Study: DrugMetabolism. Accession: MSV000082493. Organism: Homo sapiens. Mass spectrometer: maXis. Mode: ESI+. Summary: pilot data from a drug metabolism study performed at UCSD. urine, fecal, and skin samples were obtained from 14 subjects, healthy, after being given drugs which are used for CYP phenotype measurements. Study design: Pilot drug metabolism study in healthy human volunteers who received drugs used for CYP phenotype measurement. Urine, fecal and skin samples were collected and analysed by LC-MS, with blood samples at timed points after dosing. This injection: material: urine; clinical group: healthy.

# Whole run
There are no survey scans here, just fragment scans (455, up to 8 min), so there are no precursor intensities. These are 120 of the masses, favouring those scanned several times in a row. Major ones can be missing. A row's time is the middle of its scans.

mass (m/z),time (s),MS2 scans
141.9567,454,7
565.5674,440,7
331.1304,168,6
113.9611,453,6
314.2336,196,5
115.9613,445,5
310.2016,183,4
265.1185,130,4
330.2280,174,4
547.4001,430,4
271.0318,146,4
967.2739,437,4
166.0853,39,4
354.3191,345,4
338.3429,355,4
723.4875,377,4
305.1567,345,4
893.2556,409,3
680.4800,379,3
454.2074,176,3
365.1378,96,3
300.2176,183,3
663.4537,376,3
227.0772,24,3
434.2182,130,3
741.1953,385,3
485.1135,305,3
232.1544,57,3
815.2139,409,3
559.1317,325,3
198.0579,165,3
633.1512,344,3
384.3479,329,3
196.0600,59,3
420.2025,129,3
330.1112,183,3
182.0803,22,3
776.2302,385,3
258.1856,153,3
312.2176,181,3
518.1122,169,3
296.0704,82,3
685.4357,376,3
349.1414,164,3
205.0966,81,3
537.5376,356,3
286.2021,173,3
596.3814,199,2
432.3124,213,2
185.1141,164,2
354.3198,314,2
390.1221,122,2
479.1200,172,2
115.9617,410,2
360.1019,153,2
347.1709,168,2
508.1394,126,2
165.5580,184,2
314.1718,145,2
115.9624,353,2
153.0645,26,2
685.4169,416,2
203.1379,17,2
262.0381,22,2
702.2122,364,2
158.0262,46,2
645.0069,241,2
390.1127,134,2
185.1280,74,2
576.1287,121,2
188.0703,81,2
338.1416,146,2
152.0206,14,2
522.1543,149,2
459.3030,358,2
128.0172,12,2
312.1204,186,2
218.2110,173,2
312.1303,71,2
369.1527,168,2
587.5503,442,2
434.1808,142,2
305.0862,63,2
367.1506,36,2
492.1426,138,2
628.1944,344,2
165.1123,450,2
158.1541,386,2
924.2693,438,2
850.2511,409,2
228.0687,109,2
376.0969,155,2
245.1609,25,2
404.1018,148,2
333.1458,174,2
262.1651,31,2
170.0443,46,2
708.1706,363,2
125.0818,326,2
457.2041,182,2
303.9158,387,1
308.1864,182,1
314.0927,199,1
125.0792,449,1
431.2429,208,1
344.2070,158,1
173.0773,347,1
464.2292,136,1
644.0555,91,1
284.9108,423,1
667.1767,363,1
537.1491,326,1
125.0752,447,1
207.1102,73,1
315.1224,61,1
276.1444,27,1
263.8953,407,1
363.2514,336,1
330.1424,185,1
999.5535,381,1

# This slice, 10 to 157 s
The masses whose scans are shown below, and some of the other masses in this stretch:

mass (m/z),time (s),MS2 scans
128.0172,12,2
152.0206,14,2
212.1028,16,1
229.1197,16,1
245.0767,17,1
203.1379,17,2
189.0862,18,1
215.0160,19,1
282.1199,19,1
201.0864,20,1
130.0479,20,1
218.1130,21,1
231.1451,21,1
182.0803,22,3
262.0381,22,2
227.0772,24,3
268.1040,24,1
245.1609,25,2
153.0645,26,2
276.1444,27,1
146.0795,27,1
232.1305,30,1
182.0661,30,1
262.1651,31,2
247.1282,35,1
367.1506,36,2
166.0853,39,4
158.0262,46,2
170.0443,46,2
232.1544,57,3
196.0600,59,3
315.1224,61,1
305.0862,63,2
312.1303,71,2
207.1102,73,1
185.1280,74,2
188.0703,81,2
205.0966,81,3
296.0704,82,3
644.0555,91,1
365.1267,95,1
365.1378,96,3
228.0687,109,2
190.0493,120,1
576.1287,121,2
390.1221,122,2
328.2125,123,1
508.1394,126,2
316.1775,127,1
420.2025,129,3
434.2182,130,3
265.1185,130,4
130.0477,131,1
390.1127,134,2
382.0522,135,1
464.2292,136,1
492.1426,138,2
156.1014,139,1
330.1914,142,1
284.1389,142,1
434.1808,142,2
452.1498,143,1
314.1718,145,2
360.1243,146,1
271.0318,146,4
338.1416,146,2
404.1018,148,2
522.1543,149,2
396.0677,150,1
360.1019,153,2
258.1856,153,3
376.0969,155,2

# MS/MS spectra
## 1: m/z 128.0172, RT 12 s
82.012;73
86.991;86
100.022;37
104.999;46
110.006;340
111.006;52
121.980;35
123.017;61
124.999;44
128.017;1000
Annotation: Ion C5H6NOS+, likely [M+H]+ of C5H5NOS; structure open. A better scan would help confirm this.
Fragment ions:
128.017: precursor
110.006: C5H4NS+ (loss of H2O)
100.022: C4H6NS+ (loss of CO)
86.991: C3H3OS+ (loss of C2H3N)
Structure candidates for C5H5NOS [M+H]+, most likely first:
Pyrithione, On1ccccc1=S (29%)
5-sulfanyl-1H-pyridin-2-one, O=c1ccc(S)c[nH]1 (5%)
not listed (66%)

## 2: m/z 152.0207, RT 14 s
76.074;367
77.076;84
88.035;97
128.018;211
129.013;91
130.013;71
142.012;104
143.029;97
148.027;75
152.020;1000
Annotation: Unknown.

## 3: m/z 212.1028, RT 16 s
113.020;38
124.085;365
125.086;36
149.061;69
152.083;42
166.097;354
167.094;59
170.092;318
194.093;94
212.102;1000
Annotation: Ion C9H14N3O3+, likely [M+H]+ of C9H13N3O3; structure open.
Fragment ions:
212.102: precursor
194.093: C9H12N3O2+ (loss of H2O)
170.092: C7H12N3O2+ (loss of C2H2O)
166.097: C8H12N3O+ (loss of CH2O2)
124.085: C6H10N3+ (loss of C3H4O3)
Structure candidates for C9H13N3O3 [M+H]+, most likely first:
N-Acetyl-1-methyl-histidine, CC(=O)NC(Cc1cn(C)cn1)C(=O)O (34%)
N-Acetyl-3-methylhistidine, CC(=O)NC(Cc1cncn1C)C(=O)O (4%)
not listed (62%)

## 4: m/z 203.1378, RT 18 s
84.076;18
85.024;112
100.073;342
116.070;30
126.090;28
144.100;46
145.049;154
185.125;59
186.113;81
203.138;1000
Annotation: Ion C9H19N2O3+, likely [M+H]+ of C9H18N2O3; structure open.

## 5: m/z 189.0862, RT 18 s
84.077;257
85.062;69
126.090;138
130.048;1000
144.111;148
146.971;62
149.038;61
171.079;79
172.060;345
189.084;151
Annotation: Tentatively Aceglutamide, CC(=O)NC(CCC(N)=O)C(=O)O (C7H12N2O4, [M+H]+).
Fragment ions:
189.084: precursor
172.060: C7H10NO4+ (loss of NH3)
130.048: C5H8NO3+ (loss of C2H5NO)
Structure candidates for C7H12N2O4 [M+H]+, most likely first:
Aceglutamide, CC(=O)NC(CCC(N)=O)C(=O)O (56%)
not listed (44%)

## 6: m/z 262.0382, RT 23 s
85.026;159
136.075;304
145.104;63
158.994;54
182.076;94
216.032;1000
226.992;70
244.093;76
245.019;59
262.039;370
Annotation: Likely tyrosine O-sulfate, NC(Cc1ccc(OS(=O)(=O)O)cc1)C(=O)O (C9H11NO6S, [M+H]+). Class: Carboxylic acids and derivatives.
Fragment ions:
262.039: precursor
216.032: C8H10NO4S+ (loss of CH2O2)
158.994: C2H7O6S+ (loss of C7H5N)
136.075: C8H10NO+ tyrosine immonium
Structure candidates for C9H11NO6S [M+H]+, most likely first:
tyrosine O-sulfate, NC(Cc1ccc(OS(=O)(=O)O)cc1)C(=O)O (70%)
not listed (30%)

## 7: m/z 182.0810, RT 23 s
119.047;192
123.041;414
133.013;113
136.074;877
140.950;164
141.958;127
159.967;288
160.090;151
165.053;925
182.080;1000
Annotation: C9H11NO3, seen as [M+H]+; assigned to Tyrosine, NC(Cc1ccc(O)cc1)C(=O)O. A better scan would help confirm this.
Fragment ions:
182.080: precursor
165.053: C9H9O3+ (loss of NH3)
136.074: C8H10NO+ tyrosine immonium
119.047: C8H7O+ (loss of CH5NO2)
Structure candidates for C9H11NO3 [M+H]+, most likely first:
Tyrosine, NC(Cc1ccc(O)cc1)C(=O)O (91%)
not listed (9%)

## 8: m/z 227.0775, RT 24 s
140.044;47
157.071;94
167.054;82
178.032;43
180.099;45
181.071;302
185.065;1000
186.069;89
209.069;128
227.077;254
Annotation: Likely 5-Acetylamino-6-formylamino-3-methyluracil, CC(=O)Nc1c(NC=O)[nH]c(=O)n(C)c1=O (C8H10N4O4, [M+H]+).
Fragment ions:
227.077: precursor
185.065: C6H9N4O3+ (loss of C2H2O)
181.071: C7H9N4O2+ (loss of CH2O2)
167.054: C6H7N4O2+ (loss of C2H4O2)
157.071: C5H9N4O2+ (loss of C3H2O2)
140.044: C5H6N3O2+ (loss of C3H5NO2)
Structure candidates for C8H10N4O4 [M+H]+, most likely first:
5-Acetylamino-6-formylamino-3-methyluracil, CC(=O)Nc1c(NC=O)[nH]c(=O)n(C)c1=O (78%)
not listed (22%)

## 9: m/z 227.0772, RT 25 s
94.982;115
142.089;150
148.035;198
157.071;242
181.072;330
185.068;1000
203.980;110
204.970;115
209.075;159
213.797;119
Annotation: Ion formula probably C8H11N4O4+.

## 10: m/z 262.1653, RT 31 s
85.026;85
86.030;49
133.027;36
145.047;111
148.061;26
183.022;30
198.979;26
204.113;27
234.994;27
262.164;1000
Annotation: Ion formula probably C12H24NO5+. A better scan would help confirm this.

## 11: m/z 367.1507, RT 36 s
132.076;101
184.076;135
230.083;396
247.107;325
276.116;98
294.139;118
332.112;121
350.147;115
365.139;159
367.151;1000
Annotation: Mass differences fit H2O + NH3 to 332.112.

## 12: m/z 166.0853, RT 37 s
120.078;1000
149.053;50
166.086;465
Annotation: Ion formula probably C9H12NO2+. A better scan would help confirm this.

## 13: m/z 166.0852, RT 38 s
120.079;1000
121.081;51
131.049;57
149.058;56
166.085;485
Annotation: Composition C9H12NO2+; not identified further.
Fragment ions:
166.085: precursor
149.058: C9H9O2+ (loss of NH3)
131.049: C9H7O+ (loss of H2O + NH3)
120.079: C8H10N+ (loss of CH2O2)

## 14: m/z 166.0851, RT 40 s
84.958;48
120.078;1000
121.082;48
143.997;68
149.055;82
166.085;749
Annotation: Ion formula probably C9H12NO2+. A better scan would help confirm this.

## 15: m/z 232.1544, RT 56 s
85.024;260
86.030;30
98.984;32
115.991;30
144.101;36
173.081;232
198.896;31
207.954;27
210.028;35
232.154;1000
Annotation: Composition C11H22NO4+; not identified further.

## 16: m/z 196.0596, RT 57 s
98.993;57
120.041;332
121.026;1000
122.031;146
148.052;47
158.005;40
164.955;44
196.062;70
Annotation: Composition C9H10NO4+; not identified further. A better scan would help confirm this.
Fragment ions:
196.062: precursor
121.026: C7H5O2+ (loss of C2H5NO2)

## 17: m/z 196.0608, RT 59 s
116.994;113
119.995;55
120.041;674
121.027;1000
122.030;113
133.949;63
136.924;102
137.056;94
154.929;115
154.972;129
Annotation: Composition C9H10NO4+; not identified further. A better scan would help confirm this.

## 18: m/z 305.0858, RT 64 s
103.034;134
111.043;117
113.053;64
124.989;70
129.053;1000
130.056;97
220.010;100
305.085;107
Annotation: Ion C12H17O9+, likely [M+H]+ of C12H16O9; structure open. A better scan would help confirm this.
Fragment ions:
305.085: precursor
129.053: C6H9O3+ (loss of C6H8O6)
111.043: C6H7O2+ (loss of C6H10O7)
Structure candidates for C12H16O9 [M+H]+, most likely first:
CC1=C(OC2OC(C(=O)O)C(O)C(O)C2O)C(=O)C(C)O1 (in silico) (14%)
not listed (86%)

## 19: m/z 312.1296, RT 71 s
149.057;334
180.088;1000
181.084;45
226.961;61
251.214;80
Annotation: Tentatively N2,N2-Dimethylguanosine, CN(C)c1nc2c(ncn2C2OC(CO)C(O)C2O)c(=O)[nH]1 or a related isomer (C12H17N5O5, [M+H]+).
Fragment ions:
180.088: C7H10N5O+ (loss of C5H8O4)
Structure candidates for C12H17N5O5 [M+H]+, most likely first:
N2,N2-Dimethylguanosine, CN(C)c1nc2c(ncn2C2OC(CO)C(O)C2O)c(=O)[nH]1 (48%)
not listed (52%)

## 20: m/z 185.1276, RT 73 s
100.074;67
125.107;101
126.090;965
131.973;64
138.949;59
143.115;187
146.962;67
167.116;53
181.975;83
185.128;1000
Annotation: Composition C9H17N2O2+; not identified further. A better scan would help confirm this.
Fragment ions:
185.128: precursor
167.116: C9H15N2O+ (loss of H2O)
126.090: C7H12NO+ (loss of C2H5NO)
125.107: C7H13N2+ (loss of C2H4O2)
100.074: C5H10NO+ (loss of C4H7NO)
Structure candidates for C9H16N2O2 [M+H]+, most likely first:
N-[3-(2-oxopyrrolidin-1-yl)propyl]acetamide, CC(=O)NCCCN1CCCC1=O (41%)
not listed (59%)

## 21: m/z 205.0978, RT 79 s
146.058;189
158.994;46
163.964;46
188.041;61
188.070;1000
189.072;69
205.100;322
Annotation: Likely Tryptophan, NC(Cc1c[nH]c2ccccc12)C(=O)O (C11H12N2O2, [M+H]+).
Fragment ions:
188.070: C11H10NO2+ (loss of NH3)
146.058: C9H8NO+ (loss of C2H5NO)
Structure candidates for C11H12N2O2 [M+H]+, most likely first:
Tryptophan, NC(Cc1c[nH]c2ccccc12)C(=O)O (81%)
not listed (19%)

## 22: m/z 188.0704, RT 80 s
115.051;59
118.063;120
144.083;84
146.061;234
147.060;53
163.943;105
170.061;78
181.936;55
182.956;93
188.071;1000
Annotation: Comes out with scan 21, and the two masses fit one molecule, C11H12N2O2, as [M+H]+ there and [M+H-NH3]+ here. That would make the ion C11H10NO2+.

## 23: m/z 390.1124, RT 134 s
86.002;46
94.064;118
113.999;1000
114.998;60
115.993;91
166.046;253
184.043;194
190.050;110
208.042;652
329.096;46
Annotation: [M+H]+ of C18H19N3O5S; probably cefprozil, CC=CC1=C(C(=O)O)N2C(=O)C(NC(=O)C(N)c3ccc(O)cc3)C2SC1 or a near isomer.
Fragment ions:
329.096: C17H17N2O3S+ (loss of CH3NO2)
208.042: C10H10NO2S+ (loss of C8H10N2O3)
190.050: C10H8NO3+
184.043: C8H10NO2S+
166.046: C3H8N3O5+
113.999: C4H4NOS+
94.064: C6H8N+

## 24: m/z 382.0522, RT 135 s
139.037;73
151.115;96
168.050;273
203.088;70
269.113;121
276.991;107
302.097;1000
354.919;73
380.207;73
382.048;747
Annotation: Ion formula probably C15H16N3O5S2+.
Fragment ions:
382.048: precursor
302.097: C15H16N3O2S+ (loss of SO3)
203.088: C13H15S+ (loss of C2HN3O5S)
Structure candidates for C15H15N3O5S2 [M+H]+, most likely first:
COc1ccnc(CSc2nc3c(OS(=O)(=O)O)cccc3[nH]2)c1C (in silico) (16%)
not listed (84%)

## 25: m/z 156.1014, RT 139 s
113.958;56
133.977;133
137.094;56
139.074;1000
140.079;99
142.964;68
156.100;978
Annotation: Ion formula probably C8H14NO2+. A better scan would help confirm this.
Fragment ions:
156.100: precursor
139.074: C8H11O2+ (loss of NH3)

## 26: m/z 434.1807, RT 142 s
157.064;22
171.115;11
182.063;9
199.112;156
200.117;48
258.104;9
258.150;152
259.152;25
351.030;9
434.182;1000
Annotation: Mass differences fit C6H8O6 to 258.150.

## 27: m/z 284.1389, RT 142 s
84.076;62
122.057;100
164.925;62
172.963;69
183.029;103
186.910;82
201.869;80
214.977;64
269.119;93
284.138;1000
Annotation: Composition C16H18N3O2+; not identified further. A better scan would help confirm this.

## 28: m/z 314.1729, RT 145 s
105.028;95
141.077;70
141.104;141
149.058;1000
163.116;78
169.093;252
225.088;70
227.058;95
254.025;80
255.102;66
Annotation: Ion formula probably C14H24N3O5+. This ion alone may not settle the call.
Fragment ions:
225.088: C10H13N2O4+ (loss of C4H11NO)
149.058: C9H9O2+ (loss of C5H15N3O3)
105.028: C2H5N2O3+

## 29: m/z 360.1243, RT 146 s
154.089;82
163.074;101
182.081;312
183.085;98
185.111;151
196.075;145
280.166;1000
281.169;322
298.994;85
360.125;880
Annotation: Ion C17H23NNaO4S+, likely [M+Na]+ of C17H23NO4S; structure open. This ion alone may not settle the call.
Fragment ions:
360.125: precursor
280.166: C17H23NNaO+ (loss of SO3)
182.081: C9H12NO3+ (loss of C8H11NaOS)

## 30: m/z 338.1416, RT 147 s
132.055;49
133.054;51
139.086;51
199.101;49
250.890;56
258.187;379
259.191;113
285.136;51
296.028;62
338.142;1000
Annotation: Appears at about the same time as scan 29, and the two masses fit one molecule, C17H23NO4S, as [M+Na]+ there and [M+H]+ here. That would make the ion C17H24NO4S+.
Fragment ions:
338.142: precursor
258.187: C17H24NO+ (loss of SO3)
Structure candidates for C17H23NO4S [M+H]+, most likely first:
CN1CCC23CCCCC2C1Cc1ccc(OS(=O)(=O)O)cc13 (in silico) (13%)
not listed (87%)

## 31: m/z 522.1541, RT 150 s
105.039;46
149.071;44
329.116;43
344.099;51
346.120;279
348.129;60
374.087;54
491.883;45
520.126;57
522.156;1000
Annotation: Ion formula probably C23H28N3O9S+. A better scan would help confirm this.
Fragment ions:
522.156: precursor
346.120: C17H20N3O3S+ (loss of C6H8O6)
149.071: C8H9N2O+

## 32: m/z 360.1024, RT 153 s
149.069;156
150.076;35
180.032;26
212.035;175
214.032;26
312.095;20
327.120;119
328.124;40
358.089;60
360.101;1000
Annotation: [M+H]+ of C17H17N3O4S; probably Omeprazole sulfide 5-carboxylic acid, COc1ccc2nc(SCc3ncc(C(=O)O)c(OC)c3C)[nH]c2c1 or a near isomer.
Fragment ions:
360.101: precursor
312.095: C16H14N3O4+ (loss of CH4S)
214.032: C12H8NOS+ (loss of C5H10N2O3)
180.032: C5H10NO4S+ (loss of C12H8N2)
150.076: C5H12NO4+
149.069: C8H9N2O+
Structure candidates for C17H17N3O4S [M+H]+, most likely first:
Omeprazole sulfide 5-carboxylic acid, COc1ccc2nc(SCc3ncc(C(=O)O)c(OC)c3C)[nH]c2c1 (45%)
not listed (55%)

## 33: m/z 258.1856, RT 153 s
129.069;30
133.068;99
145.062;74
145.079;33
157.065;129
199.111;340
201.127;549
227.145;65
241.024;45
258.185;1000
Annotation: Composition C17H24NO+; not identified further. Class: Morphinans. A better scan would help confirm this.
Fragment ions:
258.185: precursor
201.127: C14H17O+ (loss of C3H7N)
199.111: C14H15O+ (loss of C3H9N)
157.065: C11H9O+ (loss of C6H15N)
129.069: C10H9+ (loss of C7H15NO)

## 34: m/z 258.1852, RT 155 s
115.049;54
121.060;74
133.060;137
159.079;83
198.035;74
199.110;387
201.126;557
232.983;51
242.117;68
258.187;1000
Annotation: Composition C17H24NO+; not identified further. Class: Morphinans. A better scan would help confirm this.
Fragment ions:
258.187: precursor
201.126: C14H17O+ (loss of C3H7N)
199.110: C14H15O+ (loss of C3H9N)
159.079: C11H11O+ (loss of C6H13N)

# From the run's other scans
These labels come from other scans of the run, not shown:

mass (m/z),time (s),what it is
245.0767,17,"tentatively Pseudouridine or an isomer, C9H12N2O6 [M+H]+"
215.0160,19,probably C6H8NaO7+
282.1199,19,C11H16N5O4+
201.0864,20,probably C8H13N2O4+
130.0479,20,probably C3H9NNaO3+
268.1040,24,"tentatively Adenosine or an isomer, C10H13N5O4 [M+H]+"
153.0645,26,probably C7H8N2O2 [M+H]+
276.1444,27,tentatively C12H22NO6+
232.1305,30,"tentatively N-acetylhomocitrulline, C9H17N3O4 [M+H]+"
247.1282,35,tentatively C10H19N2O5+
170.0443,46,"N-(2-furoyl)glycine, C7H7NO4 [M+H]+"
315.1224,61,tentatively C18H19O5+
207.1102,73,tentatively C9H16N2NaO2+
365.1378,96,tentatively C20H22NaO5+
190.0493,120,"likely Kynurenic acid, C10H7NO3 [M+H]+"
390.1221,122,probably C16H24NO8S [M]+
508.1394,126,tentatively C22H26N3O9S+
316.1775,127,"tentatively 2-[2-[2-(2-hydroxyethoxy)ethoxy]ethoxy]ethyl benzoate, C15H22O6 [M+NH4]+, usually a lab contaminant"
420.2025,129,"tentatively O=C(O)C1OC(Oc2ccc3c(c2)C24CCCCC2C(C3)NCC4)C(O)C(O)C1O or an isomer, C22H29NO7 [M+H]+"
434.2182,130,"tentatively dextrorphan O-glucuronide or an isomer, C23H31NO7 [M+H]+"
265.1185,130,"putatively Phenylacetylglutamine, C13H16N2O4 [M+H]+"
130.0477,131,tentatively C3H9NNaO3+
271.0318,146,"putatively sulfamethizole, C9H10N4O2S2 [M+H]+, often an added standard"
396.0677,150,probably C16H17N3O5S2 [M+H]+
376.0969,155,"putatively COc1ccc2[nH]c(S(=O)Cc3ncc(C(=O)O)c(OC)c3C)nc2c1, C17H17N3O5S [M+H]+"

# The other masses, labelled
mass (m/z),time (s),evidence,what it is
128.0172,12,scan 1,probably C5H5NOS [M+H]+
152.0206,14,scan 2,not assigned
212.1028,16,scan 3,probably C9H13N3O3 [M+H]+
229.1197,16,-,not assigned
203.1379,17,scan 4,probably C9H18N2O3 [M+H]+
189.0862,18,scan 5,"tentatively Aceglutamide, C7H12N2O4 [M+H]+"
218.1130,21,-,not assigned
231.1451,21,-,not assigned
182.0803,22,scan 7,"likely Tyrosine, C9H11NO3 [M+H]+"
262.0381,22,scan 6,"likely tyrosine O-sulfate, C9H11NO6S [M+H]+"
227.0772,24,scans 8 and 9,"likely 5-Acetylamino-6-formylamino-3-methyluracil, C8H10N4O4 [M+H]+"
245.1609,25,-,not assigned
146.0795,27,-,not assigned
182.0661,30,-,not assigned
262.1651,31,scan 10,tentatively C12H24NO5+
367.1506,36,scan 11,not assigned
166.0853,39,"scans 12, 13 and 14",tentatively C9H12NO2+
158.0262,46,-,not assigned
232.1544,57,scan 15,probably C11H22NO4+
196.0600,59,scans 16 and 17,probably C9H10NO4+
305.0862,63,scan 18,probably C12H16O9 [M+H]+
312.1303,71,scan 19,"tentatively N2,N2-Dimethylguanosine or an isomer, C12H17N5O5 [M+H]+"
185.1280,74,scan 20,probably C9H17N2O2+
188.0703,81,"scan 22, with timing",probably [M+H-NH3]+ of the molecule that gives 205.0966 (likely Tryptophan)
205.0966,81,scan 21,"likely Tryptophan, C11H12N2O2 [M+H]+"
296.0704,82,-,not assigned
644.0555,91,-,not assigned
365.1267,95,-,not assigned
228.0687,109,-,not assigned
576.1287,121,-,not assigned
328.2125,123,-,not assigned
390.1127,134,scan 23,"likely cefprozil or an isomer, C18H19N3O5S [M+H]+"
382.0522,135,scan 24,tentatively C15H16N3O5S2+
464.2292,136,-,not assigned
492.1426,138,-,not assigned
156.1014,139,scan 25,tentatively C8H14NO2+
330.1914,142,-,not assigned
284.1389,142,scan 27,probably C16H18N3O2+
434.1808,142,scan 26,not assigned
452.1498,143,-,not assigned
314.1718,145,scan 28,tentatively C14H24N3O5+
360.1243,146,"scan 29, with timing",probably [M+Na]+ of the molecule that gives 338.1416 (C17H23NO4S)
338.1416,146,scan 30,probably C17H23NO4S [M+H]+
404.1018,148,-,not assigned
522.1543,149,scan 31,tentatively C23H28N3O9S+
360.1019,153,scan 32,"likely Omeprazole sulfide 5-carboxylic acid or an isomer, C17H17N3O4S [M+H]+"
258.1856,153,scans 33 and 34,probably C17H24NO+

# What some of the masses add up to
- At 81 s, 2 masses probably come from one molecule, likely Tryptophan (C11H12N2O2): 205.0966 [M+H]+ and 188.0703 [M+H-NH3]+.
- At 146 s, 2 masses probably come from one molecule, C17H23NO4S: 338.1416 [M+H]+ and 360.1243 [M+Na]+.